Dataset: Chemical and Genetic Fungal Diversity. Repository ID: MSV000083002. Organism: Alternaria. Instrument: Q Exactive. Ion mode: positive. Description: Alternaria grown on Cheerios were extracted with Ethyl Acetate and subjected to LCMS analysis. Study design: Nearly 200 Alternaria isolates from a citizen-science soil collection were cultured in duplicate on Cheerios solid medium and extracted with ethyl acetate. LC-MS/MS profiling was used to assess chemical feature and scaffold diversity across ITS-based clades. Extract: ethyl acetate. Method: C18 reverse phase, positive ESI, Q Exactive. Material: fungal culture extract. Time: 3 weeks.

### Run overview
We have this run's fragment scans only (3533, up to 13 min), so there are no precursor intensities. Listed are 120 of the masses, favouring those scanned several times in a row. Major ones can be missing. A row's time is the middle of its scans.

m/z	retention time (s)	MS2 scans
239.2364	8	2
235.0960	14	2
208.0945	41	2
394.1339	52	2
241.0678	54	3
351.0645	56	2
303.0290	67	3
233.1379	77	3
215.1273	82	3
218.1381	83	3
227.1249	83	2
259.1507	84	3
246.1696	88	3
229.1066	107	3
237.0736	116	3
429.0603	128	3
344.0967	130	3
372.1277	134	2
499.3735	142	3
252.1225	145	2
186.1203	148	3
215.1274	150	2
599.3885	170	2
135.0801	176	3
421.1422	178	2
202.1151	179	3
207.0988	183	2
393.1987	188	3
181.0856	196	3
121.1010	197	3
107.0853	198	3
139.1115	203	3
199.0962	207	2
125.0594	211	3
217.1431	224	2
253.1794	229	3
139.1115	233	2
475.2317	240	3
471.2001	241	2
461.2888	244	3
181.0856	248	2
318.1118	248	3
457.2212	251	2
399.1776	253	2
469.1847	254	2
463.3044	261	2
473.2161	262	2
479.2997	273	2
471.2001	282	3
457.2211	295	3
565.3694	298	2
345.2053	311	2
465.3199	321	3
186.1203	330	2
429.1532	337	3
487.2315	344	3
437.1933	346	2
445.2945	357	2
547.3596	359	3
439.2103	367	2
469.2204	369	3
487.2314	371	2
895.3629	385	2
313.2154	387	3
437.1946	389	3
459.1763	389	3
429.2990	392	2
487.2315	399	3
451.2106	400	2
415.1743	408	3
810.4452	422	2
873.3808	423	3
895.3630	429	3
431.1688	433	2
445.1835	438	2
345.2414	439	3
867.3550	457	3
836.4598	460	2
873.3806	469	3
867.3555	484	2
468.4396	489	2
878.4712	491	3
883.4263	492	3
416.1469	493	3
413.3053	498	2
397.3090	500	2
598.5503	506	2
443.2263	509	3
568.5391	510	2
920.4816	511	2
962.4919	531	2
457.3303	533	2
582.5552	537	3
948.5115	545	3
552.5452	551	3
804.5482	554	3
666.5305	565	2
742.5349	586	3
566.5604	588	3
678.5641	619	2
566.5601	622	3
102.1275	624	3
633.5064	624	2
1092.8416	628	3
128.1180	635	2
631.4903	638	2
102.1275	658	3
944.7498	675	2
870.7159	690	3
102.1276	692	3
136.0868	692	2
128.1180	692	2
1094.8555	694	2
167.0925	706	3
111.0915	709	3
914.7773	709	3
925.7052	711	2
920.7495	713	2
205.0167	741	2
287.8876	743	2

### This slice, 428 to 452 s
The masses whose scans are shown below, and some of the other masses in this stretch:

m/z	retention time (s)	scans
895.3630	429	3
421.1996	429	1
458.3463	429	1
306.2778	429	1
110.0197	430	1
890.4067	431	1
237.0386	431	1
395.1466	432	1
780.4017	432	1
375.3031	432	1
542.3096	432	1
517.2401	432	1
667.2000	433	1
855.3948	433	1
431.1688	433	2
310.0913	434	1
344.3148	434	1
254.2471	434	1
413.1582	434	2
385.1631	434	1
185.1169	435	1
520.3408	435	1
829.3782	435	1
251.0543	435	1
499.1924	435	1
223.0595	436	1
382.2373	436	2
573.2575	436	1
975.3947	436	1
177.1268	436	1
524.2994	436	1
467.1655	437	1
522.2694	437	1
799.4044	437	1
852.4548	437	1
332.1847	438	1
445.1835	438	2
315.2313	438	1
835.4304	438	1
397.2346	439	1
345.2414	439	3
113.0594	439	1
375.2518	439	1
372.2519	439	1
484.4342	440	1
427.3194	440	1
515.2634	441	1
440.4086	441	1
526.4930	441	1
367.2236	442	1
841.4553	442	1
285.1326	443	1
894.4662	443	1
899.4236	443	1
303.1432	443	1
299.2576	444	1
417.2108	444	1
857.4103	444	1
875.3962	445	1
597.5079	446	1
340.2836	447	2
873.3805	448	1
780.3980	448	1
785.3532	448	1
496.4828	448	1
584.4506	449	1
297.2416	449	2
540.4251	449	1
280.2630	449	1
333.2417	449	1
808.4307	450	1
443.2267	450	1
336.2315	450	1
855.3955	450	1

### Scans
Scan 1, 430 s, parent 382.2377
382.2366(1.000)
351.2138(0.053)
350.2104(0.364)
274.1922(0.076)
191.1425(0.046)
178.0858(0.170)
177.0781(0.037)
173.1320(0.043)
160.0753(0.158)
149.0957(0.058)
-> Ion formula probably C24H32NO3+. A better scan would help confirm this. (p = 0.87).
Possible structures for C24H33NO4 [M+H-H2O]+ (probability):
- 27% Altersetin, CC=CC=CC1C=CC2CC(C)CCC2C1(C)C(O)=C1C(=O)NC(C(C)O)C1=O
- 73% other
Assigned peaks:
- 149.0957: C10H13O+
- 160.0753: C10H10NO+
- 173.1320: C13H17+
- 177.0781: C10H11NO2+•
- 178.0858: C10H12NO2+
- 191.1425: C13H19O+
- 274.1922: C18H26O2+•
- 350.2104: C23H28NO2+ (loss of CH4O)
- 382.2366: C24H32NO3+ (precursor)

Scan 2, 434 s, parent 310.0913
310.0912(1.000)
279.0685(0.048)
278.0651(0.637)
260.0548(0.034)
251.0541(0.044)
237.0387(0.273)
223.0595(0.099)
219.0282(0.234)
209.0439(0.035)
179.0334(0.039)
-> Level 4: C14H16NO7+.
Assigned peaks:
- 179.0334: C9H7O4+
- 209.0439: C10H9O5+
- 219.0282: C11H7O5+ (loss of C3H9NO2)
- 223.0595: C11H11O5+ (loss of C3H5NO2)
- 237.0387: C11H9O6+ (loss of C3H7NO)
- 251.0541: C12H11O6+ (loss of C2H5NO)
- 260.0548: C13H10NO5+
- 278.0651: C13H12NO6+ (loss of CH4O)
- 310.0912: C14H16NO7+ (precursor)

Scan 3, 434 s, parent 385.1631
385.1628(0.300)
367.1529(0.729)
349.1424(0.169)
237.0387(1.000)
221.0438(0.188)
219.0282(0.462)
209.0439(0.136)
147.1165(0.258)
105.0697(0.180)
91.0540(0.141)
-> Level 4: C22H25O6+.
Assigned peaks:
- 91.0540: C7H7+
- 105.0697: C8H9+
- 147.1165: C11H15+
- 209.0439: C10H9O5+
- 219.0282: C11H7O5+
- 221.0438: C11H9O5+
- 237.0387: C11H9O6+
- 349.1424: C22H21O4+ (loss of 2 H2O)
- 367.1529: C22H23O5+ (loss of H2O)
- 385.1628: C22H25O6+ (precursor)

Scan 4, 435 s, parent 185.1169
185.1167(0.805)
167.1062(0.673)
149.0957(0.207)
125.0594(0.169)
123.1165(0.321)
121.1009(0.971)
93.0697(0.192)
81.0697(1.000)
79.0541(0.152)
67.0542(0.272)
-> Likely formula C10H16O3 ([M+H]+, ion C10H17O3+). (p = 0.94).
Assigned peaks:
- 67.0542: C5H7+
- 79.0541: C6H7+
- 81.0697: C6H9+
- 93.0697: C7H9+ (loss of C3H8O3)
- 123.1165: C9H15+ (loss of CH2O3)
- 125.0594: C7H9O2+ (loss of C3H8O)
- 149.0957: C10H13O+ (loss of 2 H2O)
- 167.1062: C10H15O2+ (loss of H2O)
- 185.1167: C10H17O3+ (precursor)

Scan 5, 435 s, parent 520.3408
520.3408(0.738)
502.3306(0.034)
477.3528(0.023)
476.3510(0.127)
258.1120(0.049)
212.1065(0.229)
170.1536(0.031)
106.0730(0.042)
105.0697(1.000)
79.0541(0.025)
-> Level 4: C33H46NO4+.
Assigned peaks:
- 105.0697: C8H9+
- 212.1065: C14H14NO+
- 258.1120: C15H16NO3+
- 476.3510: C32H46NO2+ (loss of CO2)
- 520.3408: C33H46NO4+ (precursor)

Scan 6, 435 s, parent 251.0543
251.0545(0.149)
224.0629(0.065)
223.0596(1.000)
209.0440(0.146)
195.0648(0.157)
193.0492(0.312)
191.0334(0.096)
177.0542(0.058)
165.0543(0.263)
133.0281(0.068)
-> The ion is C12H11O6+. (p = 1.00).
Assigned peaks:
- 133.0281: C8H5O2+
- 165.0543: C9H9O3+ (loss of C3H2O3)
- 177.0542: C10H9O3+ (loss of C2H2O3)
- 191.0334: C10H7O4+ (loss of C2H4O2)
- 193.0492: C10H9O4+ (loss of C2H2O2)
- 195.0648: C10H11O4+ (loss of C2O2)
- 209.0440: C10H9O5+ (loss of C2H2O)
- 223.0596: C11H11O5+ (loss of CO)
- 251.0545: C12H11O6+ (precursor)

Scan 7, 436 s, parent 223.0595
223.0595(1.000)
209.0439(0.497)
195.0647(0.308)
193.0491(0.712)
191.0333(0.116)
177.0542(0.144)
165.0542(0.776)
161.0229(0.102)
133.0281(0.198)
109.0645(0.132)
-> The ion is C11H11O5+. (p = 1.00).
Assigned peaks:
- 109.0645: C7H9O+
- 133.0281: C8H5O2+ (loss of C3H6O3)
- 161.0229: C9H5O3+ (loss of C2H6O2)
- 165.0542: C9H9O3+ (loss of C2H2O2)
- 177.0542: C10H9O3+ (loss of CH2O2)
- 191.0333: C10H7O4+ (loss of CH4O)
- 193.0491: C10H9O4+ (loss of CH2O)
- 195.0647: C10H11O4+ (loss of CO)
- 209.0439: C10H9O5+ (loss of CH2)
- 223.0595: C11H11O5+ (precursor)

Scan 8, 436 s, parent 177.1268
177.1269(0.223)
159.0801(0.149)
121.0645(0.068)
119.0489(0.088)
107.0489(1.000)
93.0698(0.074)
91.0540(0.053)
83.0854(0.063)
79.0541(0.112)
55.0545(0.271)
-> The ion is C12H17O+. (p = 1.00).
Assigned peaks:
- 55.0545: C4H7+
- 79.0541: C6H7+ (loss of C6H10O)
- 83.0854: C6H11+ (loss of C6H6O)
- 91.0540: C7H7+ (loss of C5H10O)
- 93.0698: C7H9+ (loss of C5H8O)
- 107.0489: C7H7O+ (loss of C5H10)
- 119.0489: C8H7O+ (loss of C4H10)
- 121.0645: C8H9O+ (loss of C4H8)
- 177.1269: C12H17O+ (precursor)

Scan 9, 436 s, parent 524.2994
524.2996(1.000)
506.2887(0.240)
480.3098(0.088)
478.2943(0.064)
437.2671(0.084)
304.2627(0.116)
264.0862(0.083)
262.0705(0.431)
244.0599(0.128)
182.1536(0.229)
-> Ion formula probably C31H42NO6+. (p = 0.87).
Assigned peaks:
- 182.1536: C11H20NO+
- 244.0599: C13H10NO4+
- 262.0705: C13H12NO5+
- 264.0862: C13H14NO5+
- 304.2627: C20H34NO+
- 437.2671: C28H37O4+ (loss of C3H5NO2)
- 478.2943: C30H40NO4+ (loss of CH2O2)
- 480.3098: C30H42NO4+ (loss of CO2)
- 506.2887: C31H40NO5+ (loss of H2O)
- 524.2996: C31H42NO6+ (precursor)

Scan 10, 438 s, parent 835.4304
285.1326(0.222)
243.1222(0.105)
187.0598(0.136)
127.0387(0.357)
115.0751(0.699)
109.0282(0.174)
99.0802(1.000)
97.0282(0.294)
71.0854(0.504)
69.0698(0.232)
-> Ion formula probably C40H67O18+. (p = 0.75).
Assigned peaks:
- 69.0698: C5H9+
- 71.0854: C5H11+
- 97.0282: C5H5O2+
- 99.0802: C6H11O+
- 109.0282: C6H5O2+
- 115.0751: C6H11O2+
- 127.0387: C6H7O3+
- 187.0598: C8H11O5+
- 243.1222: C12H19O5+
- 285.1326: C14H21O6+

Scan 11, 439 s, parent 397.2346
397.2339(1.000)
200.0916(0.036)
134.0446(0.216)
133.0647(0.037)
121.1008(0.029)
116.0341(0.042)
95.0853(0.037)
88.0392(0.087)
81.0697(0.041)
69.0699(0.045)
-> Low-mass fragments fit 116.0341 C4H6NO3+, 95.0853 C7H11+, 88.0392 C3H6NO2+, 81.0697 C6H9+, 69.0699 C5H9+. No confident formula. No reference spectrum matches.

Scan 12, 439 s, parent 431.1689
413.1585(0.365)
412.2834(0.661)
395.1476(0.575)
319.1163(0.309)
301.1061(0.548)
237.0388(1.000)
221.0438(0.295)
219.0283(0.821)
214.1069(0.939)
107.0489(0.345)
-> Ion formula probably C23H27O8+. (p = 0.85).
Assigned peaks:
- 107.0489: C7H7O+
- 219.0283: C11H7O5+
- 221.0438: C11H9O5+
- 237.0388: C11H9O6+
- 301.1061: C17H17O5+
- 319.1163: C17H19O6+
- 395.1476: C23H23O6+ (loss of 2 H2O)
- 413.1585: C23H25O7+ (loss of H2O)

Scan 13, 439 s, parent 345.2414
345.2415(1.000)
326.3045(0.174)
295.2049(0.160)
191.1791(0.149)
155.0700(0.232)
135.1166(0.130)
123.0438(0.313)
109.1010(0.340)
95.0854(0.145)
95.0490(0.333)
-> The ion is C22H33O3+. (p = 1.00). Likely class: Prenol lipids.
Possible structures for C22H32O3 [M+H]+ (probability):
- 8% Tricycloalternarene 5b, COC1CCC2=C(CC3C(C(C)=CCC=C(C)C)CCC3(C)O2)C1=O
- 6% Tricycloalternarene 5a, COC1CCC(=O)C2=C1OC1(C)CCC(C(C)=CCC=C(C)C)C1C2
- 86% other
Assigned peaks:
- 95.0490: C6H7O+
- 95.0854: C7H11+
- 109.1010: C8H13+
- 123.0438: C7H7O2+
- 135.1166: C10H15+
- 155.0700: C8H11O3+
- 191.1791: C14H23+
- 295.2049: C21H27O+
- 345.2415: C22H33O3+ (precursor)

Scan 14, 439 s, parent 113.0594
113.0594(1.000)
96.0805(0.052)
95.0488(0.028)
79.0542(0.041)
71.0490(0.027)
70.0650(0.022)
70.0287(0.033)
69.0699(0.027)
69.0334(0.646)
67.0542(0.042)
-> The ion is C6H9O2+. (p = 1.00).
Possible structures for C6H10O3 [M+H-H2O]+ (probability):
- 39% (Hydroxyethyl)methacrylate, C=C(C)C(=O)OCCO
- 61% other
Assigned peaks:
- 67.0542: C5H7+ (loss of CH2O2)
- 69.0334: C4H5O+ (loss of C2H4O)
- 69.0699: C5H9+ (loss of CO2)
- 71.0490: C4H7O+ (loss of C2H2O)
- 95.0488: C6H7O+ (loss of H2O)
- 113.0594: C6H9O2+ (precursor)

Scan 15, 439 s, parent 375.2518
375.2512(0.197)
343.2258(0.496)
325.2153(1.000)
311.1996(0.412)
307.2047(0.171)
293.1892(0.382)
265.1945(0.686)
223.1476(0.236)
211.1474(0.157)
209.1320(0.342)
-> Mass differences fit CH4O to 343.2258. Formula candidates: C23H35O4+ 0.44. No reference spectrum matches.

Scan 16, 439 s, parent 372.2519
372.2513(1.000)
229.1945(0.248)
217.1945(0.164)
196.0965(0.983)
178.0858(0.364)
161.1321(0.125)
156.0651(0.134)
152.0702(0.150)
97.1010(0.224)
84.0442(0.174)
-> Likely formula C23H33NO3 ([M+H]+, ion C23H34NO3+). (p = 0.87).
Assigned peaks:
- 84.0442: C4H6NO+
- 97.1010: C7H13+
- 152.0702: C8H10NO2+
- 156.0651: C7H10NO3+
- 161.1321: C12H17+
- 178.0858: C10H12NO2+
- 196.0965: C10H14NO3+
- 217.1945: C16H25+
- 229.1945: C17H25+
- 372.2513: C23H34NO3+ (precursor)

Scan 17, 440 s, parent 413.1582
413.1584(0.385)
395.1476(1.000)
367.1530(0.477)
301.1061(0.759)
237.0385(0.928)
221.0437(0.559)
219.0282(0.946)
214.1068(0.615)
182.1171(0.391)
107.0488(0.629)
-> The ion is C23H25O7+. (p = 0.99).
Assigned peaks:
- 107.0488: C7H7O+
- 219.0282: C11H7O5+
- 221.0437: C11H9O5+
- 237.0385: C11H9O6+
- 301.1061: C17H17O5+
- 367.1530: C22H23O5+ (loss of CH2O2)
- 395.1476: C23H23O6+ (loss of H2O)
- 413.1584: C23H25O7+ (precursor)

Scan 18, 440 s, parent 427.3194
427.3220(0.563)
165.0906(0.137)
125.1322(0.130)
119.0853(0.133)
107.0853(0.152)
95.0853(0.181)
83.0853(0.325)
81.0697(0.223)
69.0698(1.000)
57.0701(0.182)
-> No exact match. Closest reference: Ergosterol peroxide, CC(C)C(C)C=CC(C)C1CCC2C1(C)CCC1C23C=CC2(CC(O)CCC12C)OO3 ([M+H]+ 429.3363), shifted by -2.0157 (-H2). 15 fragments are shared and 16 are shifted. So [M+H]+ of C28H42O3. The formula is firmer than the structure.
Assigned peaks:
- 57.0701: C4H9+
- 69.0698: C5H9+
- 81.0697: C6H9+
- 83.0853: C6H11+
- 95.0853: C7H11+
- 107.0853: C8H11+
- 119.0853: C9H11+
- 427.3220: C28H43O3+ (precursor)

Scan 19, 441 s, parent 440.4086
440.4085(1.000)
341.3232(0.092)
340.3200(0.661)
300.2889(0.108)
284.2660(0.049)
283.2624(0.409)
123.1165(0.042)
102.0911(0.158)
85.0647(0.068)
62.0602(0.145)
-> Likely formula C27H53NO3 ([M+H]+, ion C27H54NO3+). (p = 0.98). Likely class: Fatty Acyls.
Possible structures for C27H53NO3 [M+H]+ (probability):
- 20% CCCCCCCCCCCCCCCC(=O)OCCN1C(C)(C)CC(O)CC1(C)C (in silico)
- 80% other
Assigned peaks:
- 62.0602: C2H8NO+
- 85.0647: C5H9O+
- 102.0911: C5H12NO+
- 123.1165: C9H15+
- 283.2624: C18H35O2+
- 300.2889: C18H38NO2+
- 340.3200: C21H42NO2+
- 440.4085: C27H54NO3+ (precursor)

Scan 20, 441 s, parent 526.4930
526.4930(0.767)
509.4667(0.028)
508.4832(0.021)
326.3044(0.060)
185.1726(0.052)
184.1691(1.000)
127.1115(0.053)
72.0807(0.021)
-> Likely formula C31H63N3O3 ([M+H]+, ion C31H64N3O3+). (p = 0.70).
Possible structures for C31H63N3O3 [M+H]+ (probability):
- 6% CCCCCCCC(=O)NCCCNCCCCNC(=O)CCCCCCCCCCCCCCCO (in silico)
- 4% CCCCCCCCCCCCCC(O)CC(=O)NCCCCNCCCNC(=O)CCCCCCC (in silico)
- 90% other
Assigned peaks:
- 127.1115: C8H15O+
- 184.1691: C11H22NO+
- 326.3044: C20H40NO2+
- 526.4930: C31H64N3O3+ (precursor)

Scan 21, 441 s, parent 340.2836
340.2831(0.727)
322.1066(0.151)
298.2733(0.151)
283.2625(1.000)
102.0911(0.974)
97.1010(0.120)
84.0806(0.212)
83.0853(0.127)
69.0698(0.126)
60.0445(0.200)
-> The ion is C20H38NO3+. (p = 0.94).
Assigned peaks:
- 60.0445: C2H6NO+
- 69.0698: C5H9+
- 83.0853: C6H11+
- 84.0806: C5H10N+
- 97.1010: C7H13+
- 102.0911: C5H12NO+
- 283.2625: C18H35O2+ (loss of C2H3NO)
- 298.2733: C18H36NO2+ (loss of C2H2O)
- 340.2831: C20H38NO3+ (precursor)

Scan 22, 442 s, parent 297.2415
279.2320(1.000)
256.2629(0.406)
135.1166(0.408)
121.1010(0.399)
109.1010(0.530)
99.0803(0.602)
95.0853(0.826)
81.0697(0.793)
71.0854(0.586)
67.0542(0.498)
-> The ion is C18H33O3+. (p = 1.00).
Assigned peaks:
- 67.0542: C5H7+
- 71.0854: C5H11+
- 81.0697: C6H9+
- 95.0853: C7H11+
- 99.0803: C6H11O+
- 109.1010: C8H13+
- 135.1166: C10H15+
- 279.2320: C18H31O2+ (loss of H2O)

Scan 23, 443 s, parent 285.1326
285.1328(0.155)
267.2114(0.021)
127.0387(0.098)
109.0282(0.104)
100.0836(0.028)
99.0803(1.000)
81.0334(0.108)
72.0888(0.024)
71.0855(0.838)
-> Ion formula probably C14H21O6+. (p = 0.82).
Assigned peaks:
- 71.0855: C5H11+
- 81.0334: C5H5O+
- 99.0803: C6H11O+
- 109.0282: C6H5O2+
- 127.0387: C6H7O3+
- 285.1328: C14H21O6+ (precursor)

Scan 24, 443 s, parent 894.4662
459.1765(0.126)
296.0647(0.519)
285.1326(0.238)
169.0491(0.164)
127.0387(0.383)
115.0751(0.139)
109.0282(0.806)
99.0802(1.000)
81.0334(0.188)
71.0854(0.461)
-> Ion formula probably C42H72NO19+. (p = 0.55).
Assigned peaks:
- 71.0854: C5H11+
- 81.0334: C5H5O+
- 99.0802: C6H11O+
- 109.0282: C6H5O2+
- 115.0751: C6H11O2+
- 127.0387: C6H7O3+
- 169.0491: C8H9O4+
- 285.1326: C14H21O6+

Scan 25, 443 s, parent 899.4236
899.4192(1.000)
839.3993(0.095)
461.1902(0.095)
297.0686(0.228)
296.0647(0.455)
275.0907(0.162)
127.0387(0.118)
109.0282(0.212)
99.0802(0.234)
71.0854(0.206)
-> Low-mass fragments fit 127.0387 C6H7O3+, 109.0282 C6H5O2+, 99.0802 C6H11O+, 71.0854 C5H11+. No confident formula. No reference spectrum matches.

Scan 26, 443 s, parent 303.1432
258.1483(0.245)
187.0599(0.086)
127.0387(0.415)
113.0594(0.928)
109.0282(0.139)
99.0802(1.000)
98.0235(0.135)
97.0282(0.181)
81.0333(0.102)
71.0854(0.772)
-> The ion is C14H23O7+. (p = 0.99).
Assigned peaks:
- 71.0854: C5H11+
- 81.0333: C5H5O+
- 97.0282: C5H5O2+
- 99.0802: C6H11O+
- 109.0282: C6H5O2+
- 113.0594: C6H9O2+
- 127.0387: C6H7O3+
- 187.0599: C8H11O5+

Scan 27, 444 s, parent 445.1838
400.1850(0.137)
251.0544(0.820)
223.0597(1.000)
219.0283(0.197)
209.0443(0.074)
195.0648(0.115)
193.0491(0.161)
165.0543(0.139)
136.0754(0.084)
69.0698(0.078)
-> Likely formula C24H28O8 ([M+H]+, ion C24H29O8+). (p = 0.85).
Assigned peaks:
- 69.0698: C5H9+
- 165.0543: C9H9O3+
- 193.0491: C10H9O4+
- 195.0648: C10H11O4+
- 209.0443: C10H9O5+
- 219.0283: C11H7O5+
- 223.0597: C11H11O5+
- 251.0544: C12H11O6+

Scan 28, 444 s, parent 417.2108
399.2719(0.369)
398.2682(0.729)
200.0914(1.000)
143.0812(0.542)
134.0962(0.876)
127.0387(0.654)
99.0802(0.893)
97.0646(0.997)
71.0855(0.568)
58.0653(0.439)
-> Low-mass fragments fit 143.0812 C6H11N2O2+, 134.0962 C9H12N+, 127.0387 C6H7O3+, 99.0802 C6H11O+, 97.0646 C6H9O+, 71.0855 C5H11+, 58.0653 C3H8N+. No confident formula. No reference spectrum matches.

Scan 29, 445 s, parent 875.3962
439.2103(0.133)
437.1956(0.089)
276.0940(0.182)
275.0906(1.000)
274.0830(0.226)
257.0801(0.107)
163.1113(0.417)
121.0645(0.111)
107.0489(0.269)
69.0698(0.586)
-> Low-mass fragments fit 163.1113 C11H15O+, 121.0645 C8H9O+, 107.0489 C7H7O+, 69.0698 C5H9+. No confident formula. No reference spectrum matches.

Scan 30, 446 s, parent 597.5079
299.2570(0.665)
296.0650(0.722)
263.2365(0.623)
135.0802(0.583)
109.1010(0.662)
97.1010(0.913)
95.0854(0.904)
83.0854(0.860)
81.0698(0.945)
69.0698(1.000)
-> The ion is C36H69O6+. (p = 0.92). Likely class: Fatty Acyls.
Assigned peaks:
- 69.0698: C5H9+
- 81.0698: C6H9+
- 83.0854: C6H11+
- 95.0854: C7H11+
- 97.1010: C7H13+
- 109.1010: C8H13+
- 135.0802: C9H11O+
- 263.2365: C18H31O+
- 299.2570: C18H35O3+

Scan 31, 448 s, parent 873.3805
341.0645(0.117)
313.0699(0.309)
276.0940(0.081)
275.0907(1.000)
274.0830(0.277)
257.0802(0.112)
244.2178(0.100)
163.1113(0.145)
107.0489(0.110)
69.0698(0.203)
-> Low-mass fragments fit 163.1113 C11H15O+, 107.0489 C7H7O+, 69.0698 C5H9+. No confident formula. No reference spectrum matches.

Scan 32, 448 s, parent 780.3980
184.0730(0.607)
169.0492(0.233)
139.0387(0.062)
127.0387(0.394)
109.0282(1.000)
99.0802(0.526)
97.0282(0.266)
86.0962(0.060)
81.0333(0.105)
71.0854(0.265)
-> Low-mass fragments fit 169.0492 C8H9O4+, 139.0387 C7H7O3+, 127.0387 C6H7O3+, 109.0282 C6H5O2+, 99.0802 C6H11O+, 97.0282 C5H5O2+, 86.0962 C5H12N+, 81.0333 C5H5O+, 71.0854 C5H11+. No confident formula. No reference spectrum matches.

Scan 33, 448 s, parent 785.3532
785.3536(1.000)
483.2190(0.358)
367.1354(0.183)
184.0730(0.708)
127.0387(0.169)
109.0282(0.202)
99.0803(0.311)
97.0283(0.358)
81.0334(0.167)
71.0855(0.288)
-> Low-mass fragments fit 127.0387 C6H7O3+, 109.0282 C6H5O2+, 99.0803 C6H11O+, 97.0283 C5H5O2+, 81.0334 C5H5O+, 71.0855 C5H11+. No confident formula. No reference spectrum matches.

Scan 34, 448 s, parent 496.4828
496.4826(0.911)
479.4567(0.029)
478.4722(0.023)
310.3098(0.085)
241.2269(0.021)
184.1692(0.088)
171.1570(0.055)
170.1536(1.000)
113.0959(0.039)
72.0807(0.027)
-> Likely formula C30H61N3O2 ([M+H]+, ion C30H62N3O2+). (p = 0.92). Likely class: Fatty Acyls.
Possible structures for C30H61N3O2 [M+H]+ (probability):
- 11% CCCCCCCCCCCCCCCC(=O)NCCCCNCCCNC(=O)CCCCCC (in silico)
- 89% other
Assigned peaks:
- 170.1536: C10H20NO+
- 184.1692: C11H22NO+
- 310.3098: C20H40NO+
- 496.4826: C30H62N3O2+ (precursor)

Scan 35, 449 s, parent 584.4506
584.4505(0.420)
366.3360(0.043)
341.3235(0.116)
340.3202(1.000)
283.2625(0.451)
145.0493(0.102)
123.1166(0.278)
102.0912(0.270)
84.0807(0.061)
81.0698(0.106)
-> Likely formula C33H61NO7 ([M+H]+, ion C33H62NO7+). (p = 0.93). Likely class: Fatty Acyls.
Possible structures for C33H61NO7 [M+H]+ (probability):
- 19% CCCCCCCCCCCCCCCC(=O)OCCN1C(C)(C)CC(OC(=O)CCC(=O)OCCO)CC1(C)C (in silico)
- 81% other
Assigned peaks:
- 81.0698: C6H9+
- 84.0807: C5H10N+
- 102.0912: C5H12NO+
- 123.1166: C9H15+
- 145.0493: C6H9O4+
- 283.2625: C18H35O2+
- 340.3202: C21H42NO2+
- 366.3360: C23H44NO2+
- 584.4505: C33H62NO7+ (precursor)

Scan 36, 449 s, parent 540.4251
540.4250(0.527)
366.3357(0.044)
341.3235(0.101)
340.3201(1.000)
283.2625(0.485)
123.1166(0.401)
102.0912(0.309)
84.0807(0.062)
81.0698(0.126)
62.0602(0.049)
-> Likely formula C31H57NO6 ([M+H]+, ion C31H58NO6+). (p = 0.96). Likely class: Fatty Acyls.
Possible structures for C31H57NO6 [M+H]+ (probability):
- 23% CCCCCCCCCCCCCCCC(=O)OCCN1C(C)(C)CC(OC(=O)CCC(=O)O)CC1(C)C (in silico)
- 77% other
Assigned peaks:
- 62.0602: C2H8NO+
- 81.0698: C6H9+
- 84.0807: C5H10N+
- 102.0912: C5H12NO+
- 123.1166: C9H15+
- 283.2625: C18H35O2+
- 340.3201: C21H42NO2+
- 366.3357: C23H44NO2+
- 540.4250: C31H58NO6+ (precursor)

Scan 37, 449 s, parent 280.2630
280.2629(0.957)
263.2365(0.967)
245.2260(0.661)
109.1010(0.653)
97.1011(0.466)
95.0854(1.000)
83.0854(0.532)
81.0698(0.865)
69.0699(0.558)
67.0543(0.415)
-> The ion is C18H34NO+. (p = 1.00). Likely class: Fatty Acyls.
Assigned peaks:
- 67.0543: C5H7+
- 69.0699: C5H9+
- 81.0698: C6H9+
- 83.0854: C6H11+
- 95.0854: C7H11+
- 97.1011: C7H13+
- 109.1010: C8H13+
- 245.2260: C18H29+ (loss of H2O + NH3)
- 263.2365: C18H31O+ (loss of NH3)
- 280.2629: C18H34NO+ (precursor)

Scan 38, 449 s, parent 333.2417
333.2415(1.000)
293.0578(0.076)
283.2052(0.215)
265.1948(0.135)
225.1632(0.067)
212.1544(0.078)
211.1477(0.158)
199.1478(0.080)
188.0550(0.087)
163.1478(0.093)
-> The ion is C21H33O3+. (p = 0.99).
Possible structures for C21H32O3 [M+H]+ (probability):
- 9% Pseudoplexauric acid methyl ester (PAME), C=C(C(=O)OC)C1CCC(C)=CCCC(C)=CCCC2(C)OC2C1
- 4% C=CC1(C)C=C2C(O)CC3C(C)(C(=O)OC)CCCC3(C)C2CC1
- 3% COC(=O)C(C)C1=CC=C(C)CCC2OC2(C)CCC=C(C)CC1
- 84% other
Assigned peaks:
- 163.1478: C12H19+
- 199.1478: C15H19+
- 265.1948: C20H25+
- 283.2052: C20H27O+
- 333.2415: C21H33O3+ (precursor)

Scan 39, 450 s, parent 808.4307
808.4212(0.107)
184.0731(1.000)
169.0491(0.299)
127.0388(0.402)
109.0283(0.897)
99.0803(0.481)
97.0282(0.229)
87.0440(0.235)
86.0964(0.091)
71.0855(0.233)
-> Low-mass fragments fit 169.0491 C8H9O4+, 127.0388 C6H7O3+, 109.0283 C6H5O2+, 99.0803 C6H11O+, 97.0282 C5H5O2+, 87.0440 C4H7O2+, 86.0964 C5H12N+, 71.0855 C5H11+. No confident formula. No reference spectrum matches.

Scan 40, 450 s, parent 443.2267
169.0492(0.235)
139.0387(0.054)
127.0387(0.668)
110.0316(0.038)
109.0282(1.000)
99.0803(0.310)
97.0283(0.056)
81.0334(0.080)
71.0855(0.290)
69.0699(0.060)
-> The ion is C22H35O9+. (p = 0.97).
Assigned peaks:
- 69.0699: C5H9+
- 71.0855: C5H11+
- 81.0334: C5H5O+
- 97.0283: C5H5O2+
- 99.0803: C6H11O+
- 109.0282: C6H5O2+
- 127.0387: C6H7O3+
- 139.0387: C7H7O3+
- 169.0492: C8H9O4+

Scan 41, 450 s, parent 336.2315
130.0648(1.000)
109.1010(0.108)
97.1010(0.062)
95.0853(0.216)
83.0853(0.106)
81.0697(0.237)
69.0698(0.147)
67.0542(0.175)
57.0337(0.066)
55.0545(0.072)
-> Likely formula C23H29NO ([M+H]+, ion C23H30NO+). (p = 0.78).
Assigned peaks:
- 55.0545: C4H7+
- 57.0337: C3H5O+
- 67.0542: C5H7+
- 69.0698: C5H9+
- 81.0697: C6H9+
- 83.0853: C6H11+
- 95.0853: C7H11+
- 97.1010: C7H13+
- 109.1010: C8H13+
- 130.0648: C9H8N+

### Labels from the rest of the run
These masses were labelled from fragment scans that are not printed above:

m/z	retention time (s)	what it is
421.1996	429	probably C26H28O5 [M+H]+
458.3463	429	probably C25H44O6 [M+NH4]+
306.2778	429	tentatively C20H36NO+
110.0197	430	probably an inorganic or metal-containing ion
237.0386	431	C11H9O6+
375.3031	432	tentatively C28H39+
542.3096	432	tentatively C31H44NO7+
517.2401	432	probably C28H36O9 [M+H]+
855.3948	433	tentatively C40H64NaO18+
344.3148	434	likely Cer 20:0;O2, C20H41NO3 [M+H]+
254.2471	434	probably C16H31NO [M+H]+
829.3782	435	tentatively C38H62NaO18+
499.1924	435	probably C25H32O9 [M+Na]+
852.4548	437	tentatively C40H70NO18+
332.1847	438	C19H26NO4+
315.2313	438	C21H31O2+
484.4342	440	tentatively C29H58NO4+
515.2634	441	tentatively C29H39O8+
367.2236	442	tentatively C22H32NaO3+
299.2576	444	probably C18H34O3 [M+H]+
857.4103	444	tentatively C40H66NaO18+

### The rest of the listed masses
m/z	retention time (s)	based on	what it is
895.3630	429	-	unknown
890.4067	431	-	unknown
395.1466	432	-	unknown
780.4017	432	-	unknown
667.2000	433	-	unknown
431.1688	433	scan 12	tentatively C23H27O8+
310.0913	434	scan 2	C14H16NO7+
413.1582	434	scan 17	C23H25O7+
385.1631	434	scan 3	C22H25O6+
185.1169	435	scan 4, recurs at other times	probably C10H16O3 [M+H]+ (perhaps background, or a peak's tail)
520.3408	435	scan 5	C33H46NO4+
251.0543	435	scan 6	C12H11O6+
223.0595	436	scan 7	C11H11O5+
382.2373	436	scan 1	tentatively C24H32NO3+
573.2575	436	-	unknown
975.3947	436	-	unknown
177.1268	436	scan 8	C12H17O+
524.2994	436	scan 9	tentatively C31H42NO6+
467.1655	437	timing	probably [M+Na]+ of the molecule that gives 445.1835 (C24H28O8)
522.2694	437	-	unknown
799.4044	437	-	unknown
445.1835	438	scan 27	probably C24H28O8 [M+H]+
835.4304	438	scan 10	tentatively C40H67O18+
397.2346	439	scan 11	unknown
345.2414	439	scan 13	C22H33O3+
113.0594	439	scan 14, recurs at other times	C6H9O2+ (perhaps background, or a peak's tail)
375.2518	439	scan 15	unknown
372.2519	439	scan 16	probably C23H33NO3 [M+H]+
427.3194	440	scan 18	probably C28H42O3 [M+H]+
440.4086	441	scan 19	probably C27H53NO3 [M+H]+
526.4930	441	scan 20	probably C31H63N3O3 [M+H]+
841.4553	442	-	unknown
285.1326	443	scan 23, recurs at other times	tentatively C14H21O6+ (perhaps background, or a peak's tail)
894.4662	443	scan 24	tentatively C42H72NO19+
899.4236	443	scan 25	unknown
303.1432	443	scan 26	C14H23O7+
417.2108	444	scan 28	unknown
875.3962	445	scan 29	unknown
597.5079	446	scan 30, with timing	probably [2M+H]+ of the molecule that gives 299.2576 (C18H34O3)
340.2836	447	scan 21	C20H38NO3+
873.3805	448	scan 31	unknown
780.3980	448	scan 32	unknown
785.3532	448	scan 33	unknown
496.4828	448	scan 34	probably C30H61N3O2 [M+H]+
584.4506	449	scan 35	probably C33H61NO7 [M+H]+
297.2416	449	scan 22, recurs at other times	C18H33O3+ (perhaps background, or a peak's tail)
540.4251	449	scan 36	probably C31H57NO6 [M+H]+
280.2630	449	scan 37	C18H34NO+
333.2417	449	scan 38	C21H33O3+
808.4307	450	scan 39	unknown
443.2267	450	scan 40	C22H35O9+
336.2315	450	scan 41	probably C23H29NO [M+H]+
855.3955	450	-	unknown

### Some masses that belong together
- At 438 s, 2 masses probably come from one molecule, C24H28O8: 445.1835 [M+H]+ and 467.1655 [M+Na]+.
- At 444 s, 2 masses probably come from one molecule, C18H34O3: 299.2576 [M+H]+ and 597.5079 [2M+H]+.